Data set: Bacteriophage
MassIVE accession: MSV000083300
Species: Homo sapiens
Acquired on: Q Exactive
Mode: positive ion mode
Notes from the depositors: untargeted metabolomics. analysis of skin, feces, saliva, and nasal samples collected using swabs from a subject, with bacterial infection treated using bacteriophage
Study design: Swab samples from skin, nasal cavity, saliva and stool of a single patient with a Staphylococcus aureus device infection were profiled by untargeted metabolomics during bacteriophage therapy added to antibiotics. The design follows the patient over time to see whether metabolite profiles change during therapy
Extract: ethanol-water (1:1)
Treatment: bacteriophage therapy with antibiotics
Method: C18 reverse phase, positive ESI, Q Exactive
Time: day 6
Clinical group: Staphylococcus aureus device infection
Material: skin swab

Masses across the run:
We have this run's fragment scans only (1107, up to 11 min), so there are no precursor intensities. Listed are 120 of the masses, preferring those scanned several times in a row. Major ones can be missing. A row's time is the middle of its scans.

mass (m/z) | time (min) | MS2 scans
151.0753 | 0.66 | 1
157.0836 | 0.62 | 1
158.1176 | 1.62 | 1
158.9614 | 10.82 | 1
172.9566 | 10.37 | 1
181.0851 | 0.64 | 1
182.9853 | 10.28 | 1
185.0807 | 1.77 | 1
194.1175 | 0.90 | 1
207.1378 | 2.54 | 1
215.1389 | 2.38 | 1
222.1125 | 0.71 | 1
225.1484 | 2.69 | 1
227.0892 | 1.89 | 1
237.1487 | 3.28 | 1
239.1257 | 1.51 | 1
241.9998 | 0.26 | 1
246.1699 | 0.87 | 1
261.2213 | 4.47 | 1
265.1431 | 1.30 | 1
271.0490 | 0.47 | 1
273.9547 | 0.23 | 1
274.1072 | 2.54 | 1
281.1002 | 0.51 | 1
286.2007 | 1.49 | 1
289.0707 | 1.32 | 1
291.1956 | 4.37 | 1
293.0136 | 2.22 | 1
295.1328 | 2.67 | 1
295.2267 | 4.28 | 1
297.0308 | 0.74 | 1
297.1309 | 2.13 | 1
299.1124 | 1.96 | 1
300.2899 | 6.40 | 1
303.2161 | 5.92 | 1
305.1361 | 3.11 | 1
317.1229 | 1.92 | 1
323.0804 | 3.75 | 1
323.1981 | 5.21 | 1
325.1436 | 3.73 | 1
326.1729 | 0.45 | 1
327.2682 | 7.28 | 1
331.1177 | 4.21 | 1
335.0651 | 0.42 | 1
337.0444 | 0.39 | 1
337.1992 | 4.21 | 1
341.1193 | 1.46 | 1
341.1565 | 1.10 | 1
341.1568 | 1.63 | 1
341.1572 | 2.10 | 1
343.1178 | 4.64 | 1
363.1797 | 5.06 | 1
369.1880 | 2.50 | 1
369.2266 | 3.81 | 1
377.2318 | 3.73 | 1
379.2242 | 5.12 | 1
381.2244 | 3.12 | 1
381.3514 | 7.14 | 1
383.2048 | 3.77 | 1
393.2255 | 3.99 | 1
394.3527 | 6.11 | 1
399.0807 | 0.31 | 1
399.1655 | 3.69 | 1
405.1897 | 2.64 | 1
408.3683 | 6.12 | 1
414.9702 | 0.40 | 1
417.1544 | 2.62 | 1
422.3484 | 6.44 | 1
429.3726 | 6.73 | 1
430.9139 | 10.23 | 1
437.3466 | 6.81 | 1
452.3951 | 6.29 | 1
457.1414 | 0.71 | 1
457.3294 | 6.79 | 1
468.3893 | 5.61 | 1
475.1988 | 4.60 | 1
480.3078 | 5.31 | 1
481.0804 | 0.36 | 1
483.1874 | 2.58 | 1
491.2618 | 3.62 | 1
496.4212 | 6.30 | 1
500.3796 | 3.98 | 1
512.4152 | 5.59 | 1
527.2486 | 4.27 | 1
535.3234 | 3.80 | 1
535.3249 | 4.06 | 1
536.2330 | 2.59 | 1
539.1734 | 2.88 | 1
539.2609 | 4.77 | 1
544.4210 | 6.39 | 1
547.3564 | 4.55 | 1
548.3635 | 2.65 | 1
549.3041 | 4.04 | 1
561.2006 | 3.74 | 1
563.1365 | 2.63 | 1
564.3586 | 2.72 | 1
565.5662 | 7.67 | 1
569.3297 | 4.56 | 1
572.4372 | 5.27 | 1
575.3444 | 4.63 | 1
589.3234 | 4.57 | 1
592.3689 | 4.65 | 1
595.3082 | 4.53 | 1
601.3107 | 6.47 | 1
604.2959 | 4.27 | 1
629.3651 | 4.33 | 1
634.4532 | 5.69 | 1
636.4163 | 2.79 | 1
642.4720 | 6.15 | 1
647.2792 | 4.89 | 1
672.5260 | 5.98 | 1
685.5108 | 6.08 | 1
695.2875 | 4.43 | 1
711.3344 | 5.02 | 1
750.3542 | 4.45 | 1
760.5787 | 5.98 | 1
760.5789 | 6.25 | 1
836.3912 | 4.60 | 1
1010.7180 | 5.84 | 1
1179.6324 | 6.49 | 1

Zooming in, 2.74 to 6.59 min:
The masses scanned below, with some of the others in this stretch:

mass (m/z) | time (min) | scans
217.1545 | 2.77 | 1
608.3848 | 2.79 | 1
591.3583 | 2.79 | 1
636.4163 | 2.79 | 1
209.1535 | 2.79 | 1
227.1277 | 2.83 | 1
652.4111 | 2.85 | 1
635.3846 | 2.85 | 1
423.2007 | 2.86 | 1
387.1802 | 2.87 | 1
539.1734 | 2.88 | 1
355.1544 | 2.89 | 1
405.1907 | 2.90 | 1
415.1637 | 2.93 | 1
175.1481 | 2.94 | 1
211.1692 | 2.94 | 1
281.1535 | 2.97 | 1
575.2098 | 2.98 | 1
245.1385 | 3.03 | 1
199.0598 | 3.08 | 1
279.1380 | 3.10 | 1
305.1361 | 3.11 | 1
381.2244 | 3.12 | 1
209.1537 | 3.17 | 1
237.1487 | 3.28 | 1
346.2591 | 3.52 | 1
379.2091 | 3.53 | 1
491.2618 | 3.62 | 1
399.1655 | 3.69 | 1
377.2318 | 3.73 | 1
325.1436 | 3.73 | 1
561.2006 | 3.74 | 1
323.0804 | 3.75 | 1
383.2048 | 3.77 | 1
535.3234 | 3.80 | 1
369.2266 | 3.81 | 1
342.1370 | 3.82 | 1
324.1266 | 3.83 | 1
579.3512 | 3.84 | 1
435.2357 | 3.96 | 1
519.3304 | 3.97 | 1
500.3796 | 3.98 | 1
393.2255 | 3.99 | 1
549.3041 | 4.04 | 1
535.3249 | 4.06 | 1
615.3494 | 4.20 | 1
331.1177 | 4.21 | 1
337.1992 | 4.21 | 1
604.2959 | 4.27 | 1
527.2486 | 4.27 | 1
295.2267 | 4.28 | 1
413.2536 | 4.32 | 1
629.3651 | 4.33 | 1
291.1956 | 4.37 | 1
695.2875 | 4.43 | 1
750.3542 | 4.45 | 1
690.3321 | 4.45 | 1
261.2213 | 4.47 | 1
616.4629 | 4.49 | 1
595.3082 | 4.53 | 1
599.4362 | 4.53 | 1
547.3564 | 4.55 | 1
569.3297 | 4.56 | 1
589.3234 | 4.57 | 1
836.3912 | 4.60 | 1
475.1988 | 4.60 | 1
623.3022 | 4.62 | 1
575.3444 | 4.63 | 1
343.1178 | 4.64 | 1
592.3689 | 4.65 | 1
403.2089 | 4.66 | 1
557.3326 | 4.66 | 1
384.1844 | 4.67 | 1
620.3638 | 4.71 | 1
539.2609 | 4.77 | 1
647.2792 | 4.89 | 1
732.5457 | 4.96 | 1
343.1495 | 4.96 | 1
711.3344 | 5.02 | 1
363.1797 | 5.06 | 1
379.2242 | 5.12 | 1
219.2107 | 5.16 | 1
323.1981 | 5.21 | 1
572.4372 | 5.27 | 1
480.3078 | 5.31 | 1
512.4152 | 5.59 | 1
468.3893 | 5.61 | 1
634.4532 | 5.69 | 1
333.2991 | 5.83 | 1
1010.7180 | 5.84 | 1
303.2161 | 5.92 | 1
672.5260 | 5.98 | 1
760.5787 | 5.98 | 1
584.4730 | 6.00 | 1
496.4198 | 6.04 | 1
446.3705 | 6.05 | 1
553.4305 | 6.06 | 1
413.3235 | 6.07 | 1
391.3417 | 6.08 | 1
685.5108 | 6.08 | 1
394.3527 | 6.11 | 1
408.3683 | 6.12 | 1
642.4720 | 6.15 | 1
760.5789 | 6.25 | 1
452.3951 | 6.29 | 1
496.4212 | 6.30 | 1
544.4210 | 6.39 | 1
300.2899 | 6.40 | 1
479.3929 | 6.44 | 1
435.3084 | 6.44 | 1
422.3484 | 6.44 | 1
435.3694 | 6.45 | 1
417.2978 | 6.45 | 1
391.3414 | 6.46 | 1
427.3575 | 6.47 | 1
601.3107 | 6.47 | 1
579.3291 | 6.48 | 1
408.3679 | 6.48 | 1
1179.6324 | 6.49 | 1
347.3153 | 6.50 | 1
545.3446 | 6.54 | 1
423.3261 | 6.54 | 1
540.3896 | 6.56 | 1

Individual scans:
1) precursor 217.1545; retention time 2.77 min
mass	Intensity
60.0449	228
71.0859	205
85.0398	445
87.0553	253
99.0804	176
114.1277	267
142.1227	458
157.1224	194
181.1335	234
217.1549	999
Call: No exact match. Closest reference: prima-1, O=C1C2CCN(CC2)C1(CO)CO ([M+NH4]+ 203.1390), shifted by +14.0157 (+CH2). (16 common, 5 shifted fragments) That gives C10H17NO3 ([M+NH4]+). The link is tentative.
Fragment ions:
- 60.0449: C2H6NO+
- 71.0859: C5H11+
- 85.0398: C3H5N2O+
- 87.0553: C3H7N2O+
- 99.0804: C6H11O+
- 114.1277: C7H16N+
- 142.1227: C8H16NO+
- 157.1224: C9H17O2+
- 217.1549: C10H21N2O3+ (precursor)

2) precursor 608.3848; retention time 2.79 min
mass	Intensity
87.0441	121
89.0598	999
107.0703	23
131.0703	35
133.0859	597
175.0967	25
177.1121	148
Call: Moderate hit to HO-PEG13-OH, OCCOCCOCCOCCOCCOCCOCCOCCOCCOCCOCCOCCOCCO; C26H54O14 as [M+NH4]+. The formula is firmer than the structure.
Fragment ions:
- 87.0441: C4H7O2+
- 89.0598: C4H9O2+
- 133.0859: C6H13O3+
- 177.1121: C8H17O4+

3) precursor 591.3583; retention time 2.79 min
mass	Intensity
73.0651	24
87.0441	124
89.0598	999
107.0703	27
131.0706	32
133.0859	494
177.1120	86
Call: Appears at about the same time as scan 2, and together they fit one molecule, C26H54O14, as [M+NH4]+ there and [M+H]+ here. Neutral formula C26H54O14 ([M+H]+); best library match HO-PEG13-OH, SMILES OCCOCCOCCOCCOCCOCCOCCOCCOCCOCCOCCOCCOCCO.
Fragment ions:
- 87.0441: C4H7O2+
- 89.0598: C4H9O2+ from *CCOCCO
- 131.0706: C6H11O3+
- 133.0859: C6H13O3+ from *CCOCCOCCO
- 177.1120: C8H17O4+ from *CCOCCOCCOCCO

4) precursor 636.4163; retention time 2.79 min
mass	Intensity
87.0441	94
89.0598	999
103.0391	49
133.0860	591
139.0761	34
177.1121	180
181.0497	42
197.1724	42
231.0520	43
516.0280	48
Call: Ion C28H62NO14+, likely [M+NH4]+ of C28H58O14; structure open. Likely class: Organooxygen compounds.
Fragment ions:
- 87.0441: C4H7O2+
- 89.0598: C4H9O2+
- 103.0391: C4H7O3+
- 133.0860: C6H13O3+
- 177.1121: C8H17O4+
- 181.0497: C9H9O4+
Structure candidates for C28H58O14 [M+NH4]+, most likely first:
- CCOCCOCCOCCOCCOCCOCCOCCOCCOCCOCCOCCOCCOCCO (19%)
- OCCOCCOCCOCCOCCOCCOCCCCOCCOCCOCCOCCOCCOCCO (in silico) (13%)
- other (68%)

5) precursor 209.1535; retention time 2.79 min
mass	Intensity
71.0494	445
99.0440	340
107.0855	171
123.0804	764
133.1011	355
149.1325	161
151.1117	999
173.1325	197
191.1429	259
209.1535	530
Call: Ion C13H21O2+, likely [M+H]+ of C13H20O2; structure open.
Fragment ions:
- 71.0494: C4H7O+
- 99.0440: C5H7O2+
- 107.0855: C8H11+
- 123.0804: C8H11O+
- 133.1011: C10H13+
- 149.1325: C11H17+
- 151.1117: C10H15O+
- 173.1325: C13H17+
- 191.1429: C13H19O+
- 209.1535: C13H21O2+ (precursor)
Structure candidates for C13H20O2 [M+H]+, most likely first:
- CC(=O)C=CC12OC1(C)CCCC2(C)C (16%)
- 3,5,5-trimethyl-4-(3-oxobutyl)cyclohex-2-en-1-one, CC(=O)CCC1C(C)=CC(=O)CC1(C)C (9%)
- other (75%)

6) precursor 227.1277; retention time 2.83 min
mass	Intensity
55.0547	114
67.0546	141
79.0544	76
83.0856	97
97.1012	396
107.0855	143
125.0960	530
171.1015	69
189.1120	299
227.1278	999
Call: Ion formula C12H19O4+; adduct and structure open. May be an in-source fragment.
Fragment ions:
- 55.0547: C4H7+
- 67.0546: C5H7+
- 79.0544: C6H7+
- 83.0856: C6H11+
- 97.1012: C7H13+
- 107.0855: C8H11+
- 125.0960: C8H13O+
- 171.1015: C9H15O3+
- 189.1120: C9H17O4+
- 227.1278: C12H19O4+ (precursor)

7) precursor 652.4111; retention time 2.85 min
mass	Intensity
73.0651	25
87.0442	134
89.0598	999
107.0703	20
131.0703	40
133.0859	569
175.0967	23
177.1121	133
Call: Formula C28H58O15, ion [M+NH4]+. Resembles HO-PEG14-OH (OCCOCCOCCOCCOCCOCCOCCOCCOCCOCCOCCOCCOCCOCCO) but not peak for peak; possibly an isomer.
Fragment ions:
- 73.0651: C4H9O+
- 87.0442: C4H7O2+
- 89.0598: C4H9O2+
- 131.0703: C6H11O3+
- 133.0859: C6H13O3+
- 175.0967: C8H15O4+
- 177.1121: C8H17O4+

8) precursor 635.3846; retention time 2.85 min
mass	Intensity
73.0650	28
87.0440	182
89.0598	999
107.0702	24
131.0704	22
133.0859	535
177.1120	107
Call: Appears at about the same time as scan 7, and the two masses fit one molecule, C28H58O15, as [M+NH4]+ there and [M+H]+ here. [M+H]+ of C28H58O15, probably HO-PEG14-OH, OCCOCCOCCOCCOCCOCCOCCOCCOCCOCCOCCOCCOCCOCCO. Likely class: Organooxygen compounds.
Fragment ions:
- 87.0440: C4H7O2+
- 89.0598: C4H9O2+ from *CCOCCO
- 133.0859: C6H13O3+ from *CCOCCOCCO
- 177.1120: C8H17O4+ from *CCOCCOCCOCCO
Structure candidates for C28H58O15 [M+H]+, most likely first:
- HO-PEG14-OH, OCCOCCOCCOCCOCCOCCOCCOCCOCCOCCOCCOCCOCCOCCO (83%)
- other (17%)

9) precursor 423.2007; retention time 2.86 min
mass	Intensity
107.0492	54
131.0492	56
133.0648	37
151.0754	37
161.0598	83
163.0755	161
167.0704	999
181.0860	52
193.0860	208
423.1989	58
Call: [M+H]+ of C22H30O8; best candidate, uncertain: 5,5'-Dimethoxysecoisolariciresinol, COc1cc(CC(CO)C(CO)Cc2cc(OC)c(O)c(OC)c2)cc(OC)c1O. Likely class: Dibenzylbutane lignans.
Fragment ions:
- 107.0492: C7H7O+
- 131.0492: C9H7O+
- 161.0598: C10H9O2+
- 163.0755: C10H11O2+
- 167.0704: C9H11O3+
- 181.0860: C10H13O3+
- 193.0860: C11H13O3+
- 423.1989: C22H31O8+ (precursor)
Structure candidates for C22H30O8 [M+H]+, most likely first:
- 5,5'-Dimethoxysecoisolariciresinol, COc1cc(CC(CO)C(CO)Cc2cc(OC)c(O)c(OC)c2)cc(OC)c1O (56%)
- COc1cc(CC(O)C(O)CC(O)CCc2cc(OC)c(O)c(OC)c2)ccc1O (4%)
- other (40%)

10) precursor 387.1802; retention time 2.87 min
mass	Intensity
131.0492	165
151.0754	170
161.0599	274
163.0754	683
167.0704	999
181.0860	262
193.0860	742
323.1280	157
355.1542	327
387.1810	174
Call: Elutes with scan 9, and the two masses fit one molecule, C22H30O8, as [M+H]+ there and [M+H-2H2O]+ here. The ion is then C22H27O6+.
Fragment ions:
- 131.0492: C9H7O+
- 151.0754: C9H11O2+
- 161.0599: C10H9O2+
- 163.0754: C10H11O2+
- 167.0704: C9H11O3+
- 181.0860: C10H13O3+
- 193.0860: C11H13O3+
- 323.1280: C20H19O4+
- 355.1542: C21H23O5+
- 387.1810: C22H27O6+ (precursor)
Structure candidates for C22H28O7 [M+H-H2O]+, most likely first:
- COCC=Cc1ccc(OC(CO)Cc2cc(OC)c(O)c(OC)c2)c(OC)c1 (in silico) (12%)
- COCC=Cc1ccc(OC(COC)C(O)c2ccc(O)c(OC)c2)c(OC)c1 (8%)
- other (80%)

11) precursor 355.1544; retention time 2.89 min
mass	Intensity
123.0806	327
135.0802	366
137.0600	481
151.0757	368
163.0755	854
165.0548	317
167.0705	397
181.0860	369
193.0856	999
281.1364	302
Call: Formula candidates: C21H23O5+ 0.89. Under C21H23O5+: assigned product ions: 193.0856 C11H13O3+, 181.0860 C10H13O3+, 167.0705 C9H11O3+, 165.0548 C9H9O3+, 163.0755 C10H11O2+, 151.0757 C9H11O2+, 137.0600 C8H9O2+, 135.0802 C9H11O+, 123.0806 C8H11O+. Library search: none.

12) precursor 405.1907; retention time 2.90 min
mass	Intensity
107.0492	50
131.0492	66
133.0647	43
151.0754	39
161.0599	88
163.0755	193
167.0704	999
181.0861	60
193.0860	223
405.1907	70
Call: Appears at about the same time as scan 9, and the two masses fit one molecule, C22H30O8, as [M+H]+ there and [M+H-H2O]+ here. The ion is then C22H29O7+.
Fragment ions:
- 107.0492: C7H7O+
- 131.0492: C9H7O+
- 133.0647: C9H9O+
- 161.0599: C10H9O2+
- 163.0755: C10H11O2+
- 167.0704: C9H11O3+
- 181.0861: C10H13O3+
- 193.0860: C11H13O3+
- 405.1907: C22H29O7+ (precursor)

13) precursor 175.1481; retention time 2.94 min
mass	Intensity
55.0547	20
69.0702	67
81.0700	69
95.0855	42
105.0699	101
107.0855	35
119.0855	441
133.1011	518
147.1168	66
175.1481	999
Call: Ion formula C13H19+; adduct and structure open.
Fragment ions:
- 69.0702: C5H9+
- 81.0700: C6H9+
- 95.0855: C7H11+
- 105.0699: C8H9+
- 107.0855: C8H11+
- 119.0855: C9H11+
- 133.1011: C10H13+
- 147.1168: C11H15+
- 175.1481: C13H19+ (precursor)

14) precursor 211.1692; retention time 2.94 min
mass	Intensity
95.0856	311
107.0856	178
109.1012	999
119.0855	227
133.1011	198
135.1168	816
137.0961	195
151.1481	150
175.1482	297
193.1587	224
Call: Ion C13H23O2+, likely [M+H]+ of C13H22O2; structure open.
Fragment ions:
- 95.0856: C7H11+
- 107.0856: C8H11+
- 109.1012: C8H13+
- 133.1011: C10H13+
- 135.1168: C10H15+
- 137.0961: C9H13O+
- 151.1481: C11H19+
- 175.1482: C13H19+
- 193.1587: C13H21O+

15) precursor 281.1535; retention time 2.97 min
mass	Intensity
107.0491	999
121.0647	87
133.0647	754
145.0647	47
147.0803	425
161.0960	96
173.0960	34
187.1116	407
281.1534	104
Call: Ion formula C19H21O2+; adduct and structure open.
Fragment ions:
- 107.0491: C7H7O+
- 121.0647: C8H9O+
- 133.0647: C9H9O+
- 145.0647: C10H9O+
- 147.0803: C10H11O+
- 161.0960: C11H13O+
- 187.1116: C13H15O+
- 281.1534: C19H21O2+ (precursor)

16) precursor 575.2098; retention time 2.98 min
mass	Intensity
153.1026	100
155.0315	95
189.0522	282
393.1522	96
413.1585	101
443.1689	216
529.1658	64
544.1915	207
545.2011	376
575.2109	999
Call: Ion C27H36NaO12+, likely [M+Na]+ of C27H36O12; structure open.
Fragment ions:
- 155.0315: C5H8NaO4+
- 189.0522: C9H10NaO3+
- 393.1522: C18H26NaO8+
- 443.1689: C22H28NaO8+
- 544.1915: C26H33NaO11+•
- 545.2011: C26H34NaO11+
- 575.2109: C27H36NaO12+ (precursor)
Structure candidates for C27H36O12 [M+Na]+, most likely first:
- Lyoniside, COc1cc(C2c3c(cc(OC)c(O)c3OC)CC(CO)C2COC2OCC(O)C(O)C2O)cc(OC)c1O (17%)
- Prupaside, COc1cc(CC2COC(c3cc(OC)c(O)c(OC)c3)C2COC2OCC(O)C(O)C2O)cc(OC)c1O (5%)
- COc1cc(C2c3c(cc(OC)c(OC4OCC(O)C(O)C4O)c3OC)CC(CO)C2CO)cc(OC)c1O (4%)
- other (74%)

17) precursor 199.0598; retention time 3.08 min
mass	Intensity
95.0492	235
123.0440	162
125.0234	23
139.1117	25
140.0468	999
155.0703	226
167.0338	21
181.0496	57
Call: Level 2: Syringic acid | C9H10O5 | [M+H]+ | O=C(O)c1cc(OC)c(O)c(OC)c1. Compound class: Benzenoids > Benzene and substituted derivatives.
Fragment ions:
- 95.0492: C6H7O+
- 123.0440: C7H7O2+
- 125.0234: C6H5O3+
- 140.0468: C7H8O3+•
- 155.0703: C8H11O3+
- 167.0338: C8H7O4+
- 181.0496: C9H9O4+

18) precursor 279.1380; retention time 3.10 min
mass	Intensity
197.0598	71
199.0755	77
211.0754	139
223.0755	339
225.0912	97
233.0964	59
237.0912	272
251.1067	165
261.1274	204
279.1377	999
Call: Ion formula C19H19O2+; adduct and structure open.
Fragment ions:
- 197.0598: C13H9O2+
- 199.0755: C13H11O2+
- 211.0754: C14H11O2+
- 223.0755: C15H11O2+
- 225.0912: C15H13O2+
- 233.0964: C17H13O+
- 237.0912: C16H13O2+
- 251.1067: C17H15O2+
- 261.1274: C19H17O+
- 279.1377: C19H19O2+ (precursor)

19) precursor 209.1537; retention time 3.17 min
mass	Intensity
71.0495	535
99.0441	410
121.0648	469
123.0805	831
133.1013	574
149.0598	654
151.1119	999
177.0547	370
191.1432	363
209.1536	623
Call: Ion C13H21O2+, likely [M+H]+ of C13H20O2; structure open.
Fragment ions:
- 71.0495: C4H7O+
- 99.0441: C5H7O2+
- 121.0648: C8H9O+
- 123.0805: C8H11O+
- 133.1013: C10H13+
- 151.1119: C10H15O+
- 191.1432: C13H19O+
- 209.1536: C13H21O2+ (precursor)
Structure candidates for C13H20O2 [M+H]+, most likely first:
- CC(=O)C=CC12OC1(C)CCCC2(C)C (8%)
- 3,5,5-trimethyl-4-(3-oxobutyl)cyclohex-2-en-1-one, CC(=O)CCC1C(C)=CC(=O)CC1(C)C (8%)
- other (84%)

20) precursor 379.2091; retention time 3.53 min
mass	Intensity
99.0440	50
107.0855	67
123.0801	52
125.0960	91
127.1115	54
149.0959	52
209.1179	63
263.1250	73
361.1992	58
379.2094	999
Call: Tentative composition C19H32NaO6+. This scan alone may not settle the call.
Fragment ions:
- 99.0440: C5H7O2+
- 107.0855: C8H11+
- 123.0801: C8H11O+
- 125.0960: C8H13O+
- 127.1115: C8H15O+
- 149.0959: C10H13O+
- 209.1179: C12H17O3+
- 263.1250: C13H20NaO4+
- 361.1992: C19H30NaO5+
- 379.2094: C19H32NaO6+ (precursor)

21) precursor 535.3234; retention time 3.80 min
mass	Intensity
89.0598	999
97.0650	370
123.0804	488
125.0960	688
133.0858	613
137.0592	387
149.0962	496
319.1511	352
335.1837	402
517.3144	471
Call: Losses from the precursor: H2O to 517.3144. Formula candidates: C28H48NaO8+ 0.65. The first would be C28H48O8 as [M+Na]+. Under C28H48NaO8+: peaks explained: 517.3144 C28H46NaO7+, 335.1837 C17H28NaO5+, 319.1511 C16H24NaO5+, 149.0962 C10H13O+, 137.0592 C8H9O2+, 125.0960 C8H13O+, 123.0804 C8H11O+, 97.0650 C6H9O+. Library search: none.

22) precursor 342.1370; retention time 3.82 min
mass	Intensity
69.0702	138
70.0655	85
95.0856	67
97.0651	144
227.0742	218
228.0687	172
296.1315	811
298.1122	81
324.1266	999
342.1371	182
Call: Ion C16H24NO5S+, likely [M+H]+ of C16H23NO5S; structure open.
Fragment ions:
- 69.0702: C5H9+
- 70.0655: C4H8N+
- 95.0856: C7H11+
- 97.0651: C6H9O+
- 227.0742: C11H15O3S+
- 228.0687: C10H14NO3S+
- 296.1315: C15H22NO3S+
- 324.1266: C16H22NO4S+
- 342.1371: C16H24NO5S+ (precursor)

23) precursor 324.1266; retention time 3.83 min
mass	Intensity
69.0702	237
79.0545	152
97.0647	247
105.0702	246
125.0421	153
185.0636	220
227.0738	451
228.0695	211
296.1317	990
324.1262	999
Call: Comes out with scan 22, and together they fit one molecule, C16H23NO5S, as [M+H]+ there and [M+H-H2O]+ here. So this ion is probably C16H22NO4S+.
Fragment ions:
- 69.0702: C5H9+
- 79.0545: C6H7+
- 97.0647: C6H9O+
- 105.0702: C8H9+
- 125.0421: C7H9S+
- 185.0636: C9H13O2S+
- 227.0738: C11H15O3S+
- 228.0695: C10H14NO3S+
- 296.1317: C15H22NO3S+
- 324.1262: C16H22NO4S+ (precursor)

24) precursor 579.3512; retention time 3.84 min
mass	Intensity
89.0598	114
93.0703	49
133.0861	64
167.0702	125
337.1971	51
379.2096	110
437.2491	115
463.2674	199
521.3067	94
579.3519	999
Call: By mass alone: 133.0861 C6H13O3+, 93.0703 C7H9+, 89.0598 C4H9O2+. No confident formula. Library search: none.

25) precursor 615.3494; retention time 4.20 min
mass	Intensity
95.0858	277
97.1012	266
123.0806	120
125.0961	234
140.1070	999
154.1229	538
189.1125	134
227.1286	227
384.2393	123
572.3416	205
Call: Tentative composition C30H51N2O11+.
Fragment ions:
- 95.0858: C7H11+
- 97.1012: C7H13+
- 123.0806: C8H11O+
- 125.0961: C8H13O+
- 140.1070: C8H14NO+
- 154.1229: C9H16NO+
- 189.1125: C9H17O4+
- 227.1286: C12H19O4+
- 384.2393: C20H34NO6+
- 572.3416: C29H50NO10+

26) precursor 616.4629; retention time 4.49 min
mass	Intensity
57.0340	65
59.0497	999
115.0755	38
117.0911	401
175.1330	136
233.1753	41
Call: [M+NH4]+ of C30H62O11, probably PPG (10), CC(O)COC(C)COC(C)COC(C)COC(C)COC(C)COC(C)COC(C)COC(C)COC(C)CO. Likely class: Organooxygen compounds.
Fragment ions:
- 57.0340: C3H5O+
- 59.0497: C3H7O+
- 117.0911: C6H13O2+
- 175.1330: C9H19O3+
- 233.1753: C12H25O4+
Structure candidates for C30H62O11 [M+NH4]+, most likely first:
- PPG (10), CC(O)COC(C)COC(C)COC(C)COC(C)COC(C)COC(C)COC(C)COC(C)COC(C)CO (81%)
- CC(O)COC(C)COC(C)COC(C)COC(C)COCC(C)OCC(C)OCC(C)OCC(C)OCC(C)O (6%)
- other (13%)

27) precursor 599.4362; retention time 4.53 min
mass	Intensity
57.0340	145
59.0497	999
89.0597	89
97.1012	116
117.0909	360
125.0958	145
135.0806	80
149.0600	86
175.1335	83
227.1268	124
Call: Elutes with scan 26, and together they fit one molecule, C30H62O11, as [M+NH4]+ there and [M+H]+ here. [M+H]+ of C30H62O11; best candidate, uncertain: PPG (10), CC(O)COC(C)COC(C)COC(C)COC(C)COC(C)COC(C)COC(C)COC(C)COC(C)CO.
Fragment ions:
- 57.0340: C3H5O+
- 59.0497: C3H7O+
- 89.0597: C4H9O2+
- 97.1012: C7H13+
- 117.0909: C6H13O2+
- 125.0958: C8H13O+
- 135.0806: C9H11O+
- 149.0600: C9H9O2+
- 175.1335: C9H19O3+
Structure candidates for C30H62O11 [M+H]+, most likely first:
- PPG (10), CC(O)COC(C)COC(C)COC(C)COC(C)COC(C)COC(C)COC(C)COC(C)COC(C)CO (55%)
- other (45%)

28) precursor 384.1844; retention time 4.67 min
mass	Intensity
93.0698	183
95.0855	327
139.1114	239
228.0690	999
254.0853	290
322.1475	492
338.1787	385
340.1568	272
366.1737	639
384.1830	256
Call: Ion C19H30NO5S+, likely [M+H]+ of C19H29NO5S; structure open.
Fragment ions:
- 93.0698: C7H9+
- 95.0855: C7H11+
- 139.1114: C9H15O+
- 228.0690: C10H14NO3S+
- 254.0853: C12H16NO3S+
- 322.1475: C17H24NO3S+
- 338.1787: C18H28NO3S+
- 340.1568: C17H26NO4S+
- 366.1737: C19H28NO4S+
- 384.1830: C19H30NO5S+ (precursor)
Structure candidates for C19H29NO5S [M+H]+, most likely first:
- CC1=CC(=O)OC2CC(CCCCCCC1)OC(O)(C1CSC(=O)N1)C2 (13%)
- other (87%)

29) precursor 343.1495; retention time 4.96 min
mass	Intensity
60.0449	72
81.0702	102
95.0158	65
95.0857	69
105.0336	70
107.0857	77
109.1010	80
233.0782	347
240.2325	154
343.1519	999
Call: By mass alone: 109.1010 C8H13+, 107.0857 C8H11+, 95.0857 C7H11+, 81.0702 C6H9+, 60.0449 C2H6NO+. No confident formula. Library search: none.

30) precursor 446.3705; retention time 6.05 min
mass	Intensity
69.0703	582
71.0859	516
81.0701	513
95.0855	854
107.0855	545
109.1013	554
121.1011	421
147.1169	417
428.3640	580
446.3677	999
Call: Ion formula C29H49O3+; adduct and structure open. What was isolated is the M+1 isotope of that ion.

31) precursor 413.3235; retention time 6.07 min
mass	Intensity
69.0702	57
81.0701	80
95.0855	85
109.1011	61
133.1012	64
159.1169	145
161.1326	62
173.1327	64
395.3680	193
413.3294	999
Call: By mass alone: 173.1327 C13H17+, 161.1326 C12H17+, 159.1169 C12H15+, 133.1012 C10H13+, 109.1011 C8H13+, 95.0855 C7H11+, 81.0701 C6H9+, 69.0702 C5H9+. No confident formula. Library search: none.

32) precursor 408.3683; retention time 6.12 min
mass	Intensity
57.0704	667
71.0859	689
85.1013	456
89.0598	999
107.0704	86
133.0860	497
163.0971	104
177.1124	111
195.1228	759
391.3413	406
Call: Tentatively 2-[2-[2-(2-tetradecoxyethoxy)ethoxy]ethoxy]ethanol, CCCCCCCCCCCCCCOCCOCCOCCOCCO or a related isomer (C22H46O5, [M+NH4]+). Likely class: Organooxygen compounds.
Fragment ions:
- 57.0704: C4H9+
- 71.0859: C5H11+
- 85.1013: C6H13+
- 107.0704: C4H11O3+
- 163.0971: C7H15O4+
- 195.1228: C8H19O5+
- 391.3413: C22H47O5+

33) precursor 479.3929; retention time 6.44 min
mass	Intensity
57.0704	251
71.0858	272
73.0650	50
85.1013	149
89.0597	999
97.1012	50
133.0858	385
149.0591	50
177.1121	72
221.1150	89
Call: Tentatively 3,6,9,12,15,18-Hexaoxadotriacontan-1-ol, CCCCCCCCCCCCCCOCCOCCOCCOCCOCCOCCO or a related isomer (C26H54O7, [M+H]+). Likely class: Organooxygen compounds.
Fragment ions:
- 57.0704: C4H9+
- 71.0858: C5H11+
- 73.0650: C4H9O+
- 85.1013: C6H13+
- 97.1012: C7H13+
- 149.0591: C9H9O2+

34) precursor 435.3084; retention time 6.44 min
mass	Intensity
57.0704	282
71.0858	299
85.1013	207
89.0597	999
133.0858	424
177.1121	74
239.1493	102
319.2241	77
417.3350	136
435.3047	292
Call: Tentative composition C24H44NaO5+.
Fragment ions:
- 57.0704: C4H9+
- 71.0858: C5H11+
- 85.1013: C6H13+
- 319.2241: C18H32NaO3+
- 435.3047: C24H44NaO5+ (precursor)
Structure candidates for C24H44O5 [M+Na]+, most likely first:
- CCCCCC=CCC=CCCCCCCCC(=O)OCCOCCOCCO (26%)
- other (74%)

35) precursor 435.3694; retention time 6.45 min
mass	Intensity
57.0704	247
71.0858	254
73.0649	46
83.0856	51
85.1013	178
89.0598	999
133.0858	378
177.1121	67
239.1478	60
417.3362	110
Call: Tentatively CCCCCCCCCCCCCCOCCOCCOCCOCCOCCO or a related isomer (C24H50O6, [M+H]+). Likely class: Organooxygen compounds.
Fragment ions:
- 57.0704: C4H9+
- 71.0858: C5H11+
- 73.0649: C4H9O+
- 83.0856: C6H11+
- 85.1013: C6H13+

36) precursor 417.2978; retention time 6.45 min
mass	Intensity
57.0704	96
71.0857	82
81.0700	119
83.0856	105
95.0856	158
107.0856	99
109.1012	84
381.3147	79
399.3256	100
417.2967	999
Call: Tentative composition C24H42NaO4+. Another ion of the same compound would help confirm this.
Fragment ions:
- 57.0704: C4H9+
- 71.0857: C5H11+
- 81.0700: C6H9+
- 83.0856: C6H11+
- 95.0856: C7H11+
- 107.0856: C8H11+
- 109.1012: C8H13+
- 417.2967: C24H42NaO4+ (precursor)

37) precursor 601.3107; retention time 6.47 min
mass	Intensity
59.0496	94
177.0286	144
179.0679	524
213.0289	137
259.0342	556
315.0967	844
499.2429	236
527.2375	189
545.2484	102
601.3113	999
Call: Ion C28H51NaO10P+, likely [M+Na]+ of C28H51O10P; structure open.
Fragment ions:
- 59.0496: C3H7O+
- 177.0286: C4H11NaO4P+
- 179.0679: C8H12NaO3+
- 213.0289: C7H11NaO4P+
- 259.0342: C8H13NaO6P+
- 315.0967: C12H21NaO6P+
- 499.2429: C23H41NaO8P+
- 527.2375: C24H41NaO9P+
- 545.2484: C24H43NaO10P+
- 601.3113: C28H51NaO10P+ (precursor)

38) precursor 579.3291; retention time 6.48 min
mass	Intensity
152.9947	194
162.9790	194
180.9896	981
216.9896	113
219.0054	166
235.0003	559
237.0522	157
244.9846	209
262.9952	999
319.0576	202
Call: Elutes with scan 37, and the two masses fit one molecule, C28H51O10P, as [M+Na]+ there and [M+H]+ here. That would make the ion C28H52O10P+.
Fragment ions:
- 152.9947: C3H6O5P+
- 162.9790: C4H4O5P+
- 180.9896: C4H6O6P+
- 216.9896: C7H6O6P+
- 219.0054: C7H8O6P+
- 235.0003: C7H8O7P+
- 237.0522: C8H14O6P+
- 244.9846: C8H6O7P+
- 262.9952: C8H8O8P+

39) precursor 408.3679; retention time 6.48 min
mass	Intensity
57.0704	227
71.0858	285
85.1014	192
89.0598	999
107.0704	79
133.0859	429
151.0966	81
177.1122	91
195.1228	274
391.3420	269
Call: Tentatively 2-[2-[2-(2-tetradecoxyethoxy)ethoxy]ethoxy]ethanol, CCCCCCCCCCCCCCOCCOCCOCCOCCO or a related isomer (C22H46O5, [M+NH4]+). Likely class: Organooxygen compounds.
Fragment ions:
- 57.0704: C4H9+
- 71.0858: C5H11+
- 85.1014: C6H13+
- 107.0704: C4H11O3+
- 151.0966: C6H15O4+
- 195.1228: C8H19O5+
- 391.3420: C22H47O5+

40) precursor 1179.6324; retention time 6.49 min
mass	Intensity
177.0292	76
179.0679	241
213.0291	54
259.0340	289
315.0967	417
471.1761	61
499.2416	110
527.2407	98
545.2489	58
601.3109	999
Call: Elutes with scan 37, and the two masses fit one molecule, C28H51O10P, as [M+Na]+ there and [2M+Na]+ here. The ion is then C56H102NaO20P2+.
Fragment ions:
- 177.0292: C4H11NaO4P+
- 179.0679: C8H12NaO3+
- 213.0291: C7H11NaO4P+
- 259.0340: C8H13NaO6P+
- 315.0967: C12H21NaO6P+

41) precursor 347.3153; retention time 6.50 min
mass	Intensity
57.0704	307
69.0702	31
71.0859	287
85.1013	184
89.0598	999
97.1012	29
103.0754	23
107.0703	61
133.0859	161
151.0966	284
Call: Likely 2-[2-(2-tetradecoxyethoxy)ethoxy]ethanol, CCCCCCCCCCCCCCOCCOCCOCCO or a close isomer (C20H42O4, [M+H]+). Likely class: Organooxygen compounds.
Fragment ions:
- 57.0704: C4H9+
- 71.0859: C5H11+
- 85.1013: C6H13+
- 107.0703: C4H11O3+
- 151.0966: C6H15O4+

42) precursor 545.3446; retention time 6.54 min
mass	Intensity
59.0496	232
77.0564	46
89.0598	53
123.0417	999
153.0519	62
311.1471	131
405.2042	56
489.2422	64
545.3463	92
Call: Formula candidates: C30H50NaO7+ 0.61. The first would be C30H50O7 as [M+Na]+. Under C30H50NaO7+: assigned ions: 311.1471 C14H24NaO6+, 153.0519 C6H10NaO3+, 123.0417 C5H8NaO2+, 59.0496 C3H7O+. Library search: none.

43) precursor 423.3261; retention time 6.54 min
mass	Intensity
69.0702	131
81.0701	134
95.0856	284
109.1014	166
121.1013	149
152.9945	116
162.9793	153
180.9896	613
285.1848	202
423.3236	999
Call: Ion formula C29H43O2+; adduct and structure open. Another ion of the same compound would help confirm this.
Fragment ions:
- 69.0702: C5H9+
- 81.0701: C6H9+
- 95.0856: C7H11+
- 109.1014: C8H13+
- 121.1013: C9H13+
- 285.1848: C19H25O2+
- 423.3236: C29H43O2+ (precursor)

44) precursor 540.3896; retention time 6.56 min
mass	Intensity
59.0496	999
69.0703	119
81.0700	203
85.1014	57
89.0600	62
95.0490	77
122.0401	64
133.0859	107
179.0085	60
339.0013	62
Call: Formula candidates: C30H54NO7+ 0.79. The first would be C30H53NO7 as [M+H]+. Under C30H54NO7+: peaks explained: 95.0490 C6H7O+, 85.1014 C6H13+, 81.0700 C6H9+, 69.0703 C5H9+, 59.0496 C3H7O+. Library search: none.

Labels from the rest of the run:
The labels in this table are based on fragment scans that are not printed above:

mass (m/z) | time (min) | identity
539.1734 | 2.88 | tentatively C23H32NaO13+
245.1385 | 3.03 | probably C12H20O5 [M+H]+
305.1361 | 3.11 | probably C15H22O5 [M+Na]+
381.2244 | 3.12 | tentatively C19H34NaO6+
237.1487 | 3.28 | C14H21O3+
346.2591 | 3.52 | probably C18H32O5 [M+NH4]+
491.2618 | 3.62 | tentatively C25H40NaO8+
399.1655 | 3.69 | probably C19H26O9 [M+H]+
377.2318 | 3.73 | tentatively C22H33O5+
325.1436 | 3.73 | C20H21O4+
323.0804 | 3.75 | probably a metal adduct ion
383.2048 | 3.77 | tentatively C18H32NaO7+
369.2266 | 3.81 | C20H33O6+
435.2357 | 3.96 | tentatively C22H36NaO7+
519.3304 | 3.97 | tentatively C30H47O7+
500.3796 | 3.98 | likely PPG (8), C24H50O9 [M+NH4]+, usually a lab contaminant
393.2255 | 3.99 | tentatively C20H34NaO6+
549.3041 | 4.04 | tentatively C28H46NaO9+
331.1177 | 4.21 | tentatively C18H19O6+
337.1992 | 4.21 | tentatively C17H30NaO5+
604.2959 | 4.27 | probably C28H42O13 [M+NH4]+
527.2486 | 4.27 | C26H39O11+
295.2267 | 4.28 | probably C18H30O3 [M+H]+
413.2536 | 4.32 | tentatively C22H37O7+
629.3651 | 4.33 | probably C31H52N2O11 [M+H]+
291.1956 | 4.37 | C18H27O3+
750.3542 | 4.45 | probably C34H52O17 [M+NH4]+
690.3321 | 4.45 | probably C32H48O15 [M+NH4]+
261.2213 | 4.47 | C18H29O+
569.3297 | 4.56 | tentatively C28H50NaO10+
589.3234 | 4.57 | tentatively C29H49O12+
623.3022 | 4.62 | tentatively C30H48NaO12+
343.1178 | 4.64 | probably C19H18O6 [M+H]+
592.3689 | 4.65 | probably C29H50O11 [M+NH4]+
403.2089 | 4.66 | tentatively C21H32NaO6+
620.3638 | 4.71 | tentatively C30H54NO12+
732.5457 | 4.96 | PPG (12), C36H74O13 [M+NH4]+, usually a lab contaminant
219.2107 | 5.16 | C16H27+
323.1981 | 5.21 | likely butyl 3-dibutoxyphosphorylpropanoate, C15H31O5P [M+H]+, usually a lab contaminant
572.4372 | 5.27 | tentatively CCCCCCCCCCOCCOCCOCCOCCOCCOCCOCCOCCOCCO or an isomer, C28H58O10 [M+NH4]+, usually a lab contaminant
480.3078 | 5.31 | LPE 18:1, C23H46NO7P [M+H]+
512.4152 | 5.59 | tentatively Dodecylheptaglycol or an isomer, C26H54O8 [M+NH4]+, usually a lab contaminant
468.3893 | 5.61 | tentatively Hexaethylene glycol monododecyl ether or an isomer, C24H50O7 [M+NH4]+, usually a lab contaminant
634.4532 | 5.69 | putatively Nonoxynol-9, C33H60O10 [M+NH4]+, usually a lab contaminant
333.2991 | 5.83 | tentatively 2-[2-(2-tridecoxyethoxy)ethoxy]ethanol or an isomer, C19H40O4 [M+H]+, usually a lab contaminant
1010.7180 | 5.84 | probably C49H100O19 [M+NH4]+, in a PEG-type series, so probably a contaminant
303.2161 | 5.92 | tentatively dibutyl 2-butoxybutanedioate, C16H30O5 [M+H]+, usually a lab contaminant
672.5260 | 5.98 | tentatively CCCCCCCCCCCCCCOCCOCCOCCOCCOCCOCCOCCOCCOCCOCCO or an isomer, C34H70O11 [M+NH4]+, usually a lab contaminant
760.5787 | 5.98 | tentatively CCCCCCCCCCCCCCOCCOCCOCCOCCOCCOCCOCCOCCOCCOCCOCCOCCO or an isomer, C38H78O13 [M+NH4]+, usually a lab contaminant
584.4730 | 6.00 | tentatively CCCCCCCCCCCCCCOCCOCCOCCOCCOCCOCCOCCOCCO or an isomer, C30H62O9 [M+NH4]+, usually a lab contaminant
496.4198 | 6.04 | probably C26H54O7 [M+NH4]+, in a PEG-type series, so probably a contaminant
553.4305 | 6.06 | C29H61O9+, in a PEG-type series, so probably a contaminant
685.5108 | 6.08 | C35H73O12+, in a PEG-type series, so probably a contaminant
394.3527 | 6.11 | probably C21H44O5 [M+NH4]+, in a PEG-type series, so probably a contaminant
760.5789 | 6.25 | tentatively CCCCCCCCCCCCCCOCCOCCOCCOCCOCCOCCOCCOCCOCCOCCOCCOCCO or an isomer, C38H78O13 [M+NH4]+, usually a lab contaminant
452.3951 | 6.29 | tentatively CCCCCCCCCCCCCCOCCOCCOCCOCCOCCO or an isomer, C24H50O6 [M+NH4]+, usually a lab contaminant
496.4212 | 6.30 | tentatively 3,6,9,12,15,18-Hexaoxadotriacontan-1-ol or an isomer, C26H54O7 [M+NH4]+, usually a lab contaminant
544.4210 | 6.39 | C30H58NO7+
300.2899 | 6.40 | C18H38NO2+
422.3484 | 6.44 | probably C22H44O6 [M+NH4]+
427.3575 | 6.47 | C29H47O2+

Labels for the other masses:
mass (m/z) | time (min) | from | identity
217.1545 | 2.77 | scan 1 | probably C10H17NO3 [M+NH4]+
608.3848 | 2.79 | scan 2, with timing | probably [M+NH4]+ of the molecule that gives 591.3583 (putatively HO-PEG13-OH), usually a lab contaminant
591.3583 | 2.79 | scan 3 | putatively HO-PEG13-OH, C26H54O14 [M+H]+, usually a lab contaminant
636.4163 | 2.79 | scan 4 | probably C28H58O14 [M+NH4]+
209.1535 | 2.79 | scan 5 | probably C13H20O2 [M+H]+
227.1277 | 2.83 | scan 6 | C12H19O4+
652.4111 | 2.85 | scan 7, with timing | probably [M+NH4]+ of the molecule that gives 635.3846 (likely HO-PEG14-OH), usually a lab contaminant
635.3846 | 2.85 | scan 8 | likely HO-PEG14-OH, C28H58O15 [M+H]+, usually a lab contaminant
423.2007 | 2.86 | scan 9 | tentatively 5,5'-Dimethoxysecoisolariciresinol, C22H30O8 [M+H]+
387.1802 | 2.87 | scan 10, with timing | probably [M+H-2H2O]+ of the molecule that gives 423.2007 (tentatively 5,5'-Dimethoxysecoisolariciresinol)
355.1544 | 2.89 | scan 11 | unknown
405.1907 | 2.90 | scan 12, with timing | probably [M+H-H2O]+ of the molecule that gives 423.2007 (tentatively 5,5'-Dimethoxysecoisolariciresinol)
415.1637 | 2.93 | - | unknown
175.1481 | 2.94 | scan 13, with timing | probably [M+H-2H2O]+ of the molecule that gives 211.1692 (C13H22O2)
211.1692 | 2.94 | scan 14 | probably C13H22O2 [M+H]+
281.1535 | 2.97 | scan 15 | C19H21O2+
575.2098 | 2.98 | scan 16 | probably C27H36O12 [M+Na]+
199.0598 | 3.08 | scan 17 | putatively Syringic acid, C9H10O5 [M+H]+
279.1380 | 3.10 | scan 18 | C19H19O2+
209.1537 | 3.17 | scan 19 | probably C13H20O2 [M+H]+
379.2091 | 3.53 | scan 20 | tentatively C19H32NaO6+
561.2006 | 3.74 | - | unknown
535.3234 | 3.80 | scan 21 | unknown
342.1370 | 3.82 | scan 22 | probably C16H23NO5S [M+H]+
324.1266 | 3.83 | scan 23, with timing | probably [M+H-H2O]+ of the molecule that gives 342.1370 (C16H23NO5S)
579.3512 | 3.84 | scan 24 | unknown
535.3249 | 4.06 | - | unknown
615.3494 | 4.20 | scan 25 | tentatively C30H51N2O11+
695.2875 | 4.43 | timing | probably [M+Na]+ of the molecule that gives 690.3321 (C32H48O15)
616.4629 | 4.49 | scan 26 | likely PPG (10), C30H62O11 [M+NH4]+, usually a lab contaminant
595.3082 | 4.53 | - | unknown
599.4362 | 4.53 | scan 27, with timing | probably [M+H]+ of the molecule that gives 616.4629 (likely PPG (10)), usually a lab contaminant
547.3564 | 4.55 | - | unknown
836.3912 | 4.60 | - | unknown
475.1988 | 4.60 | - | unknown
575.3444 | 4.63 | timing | probably [M+H]+ of the molecule that gives 592.3689 (C29H50O11)
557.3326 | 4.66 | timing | probably [M+H-H2O]+ of the molecule that gives 592.3689 (C29H50O11)
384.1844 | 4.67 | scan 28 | probably C19H29NO5S [M+H]+
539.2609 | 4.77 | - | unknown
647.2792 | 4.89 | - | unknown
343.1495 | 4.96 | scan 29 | unknown
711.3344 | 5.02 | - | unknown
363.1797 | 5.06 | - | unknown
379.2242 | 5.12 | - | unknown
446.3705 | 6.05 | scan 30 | perhaps an isotope peak of C29H49O3+
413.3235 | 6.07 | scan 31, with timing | probably [M+Na]+ of the molecule that gives 408.3683 (C22H46O5), usually a lab contaminant
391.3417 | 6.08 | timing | probably [M+H]+ of the molecule that gives 408.3683 (C22H46O5), usually a lab contaminant
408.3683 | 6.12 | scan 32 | tentatively 2-[2-[2-(2-tetradecoxyethoxy)ethoxy]ethoxy]ethanol or an isomer, C22H46O5 [M+NH4]+, usually a lab contaminant
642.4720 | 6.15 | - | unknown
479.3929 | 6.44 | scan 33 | tentatively 3,6,9,12,15,18-Hexaoxadotriacontan-1-ol or an isomer, C26H54O7 [M+H]+, usually a lab contaminant
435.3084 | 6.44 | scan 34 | tentatively C24H44NaO5+
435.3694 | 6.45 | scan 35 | tentatively CCCCCCCCCCCCCCOCCOCCOCCOCCOCCO or an isomer, C24H50O6 [M+H]+, usually a lab contaminant
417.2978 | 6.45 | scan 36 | tentatively C24H42NaO4+
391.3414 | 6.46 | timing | probably [M+H]+ of the molecule that gives 408.3679 (C22H46O5), usually a lab contaminant
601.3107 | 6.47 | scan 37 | probably C28H51O10P [M+Na]+
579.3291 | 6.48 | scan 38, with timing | probably [M+H]+ of the molecule that gives 601.3107 (C28H51O10P)
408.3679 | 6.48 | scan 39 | tentatively 2-[2-[2-(2-tetradecoxyethoxy)ethoxy]ethoxy]ethanol or an isomer, C22H46O5 [M+NH4]+, usually a lab contaminant
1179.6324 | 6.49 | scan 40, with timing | probably [2M+Na]+ of the molecule that gives 601.3107 (C28H51O10P)
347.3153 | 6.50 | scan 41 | likely 2-[2-(2-tetradecoxyethoxy)ethoxy]ethanol or an isomer, C20H42O4 [M+H]+, usually a lab contaminant
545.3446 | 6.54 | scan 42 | unknown
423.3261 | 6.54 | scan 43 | probably C29H43O2+
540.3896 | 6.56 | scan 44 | unknown

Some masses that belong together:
- At 2.79 min, 2 masses probably come from one molecule, putatively HO-PEG13-OH (C26H54O14), usually a lab contaminant: 591.3583 [M+H]+ and 608.3848 [M+NH4]+.
- At 2.85 min, 2 masses probably come from one molecule, likely HO-PEG14-OH (C28H58O15), usually a lab contaminant: 635.3846 [M+H]+ and 652.4111 [M+NH4]+.
- At 2.86 min, 3 masses probably come from one molecule, tentatively 5,5'-Dimethoxysecoisolariciresinol (C22H30O8): 423.2007 [M+H]+, 405.1907 [M+H-H2O]+ and 387.1802 [M+H-2H2O]+.
- At 2.94 min, 2 masses probably come from one molecule, C13H22O2: 211.1692 [M+H]+ and 175.1481 [M+H-2H2O]+.
- At 3.82 min, 2 masses probably come from one molecule, C16H23NO5S: 342.1370 [M+H]+ and 324.1266 [M+H-H2O]+.
- At 4.45 min, 2 masses probably come from one molecule, C32H48O15: 690.3321 [M+NH4]+ and 695.2875 [M+Na]+.
- At 4.49 min, 2 masses probably come from one molecule, likely PPG (10) (C30H62O11), usually a lab contaminant: 616.4629 [M+NH4]+ and 599.4362 [M+H]+.
- At 4.65 min, 3 masses probably come from one molecule, C29H50O11: 592.3689 [M+NH4]+, 575.3444 [M+H]+ and 557.3326 [M+H-H2O]+.
- At 6.12 min, 3 masses probably come from one molecule, tentatively 2-[2-[2-(2-tetradecoxyethoxy)ethoxy]ethoxy]ethanol or an isomer (C22H46O5), usually a lab contaminant: 408.3683 [M+NH4]+, 391.3417 [M+H]+ and 413.3235 [M+Na]+.
- At 6.47 min, 3 masses probably come from one molecule, C28H51O10P: 601.3107 [M+Na]+, 579.3291 [M+H]+ and 1179.6324 [2M+Na]+.
- At 6.48 min, 2 masses probably come from one molecule, tentatively 2-[2-[2-(2-tetradecoxyethoxy)ethoxy]ethoxy]ethanol or an isomer (C22H46O5), usually a lab contaminant: 408.3679 [M+NH4]+ and 391.3414 [M+H]+.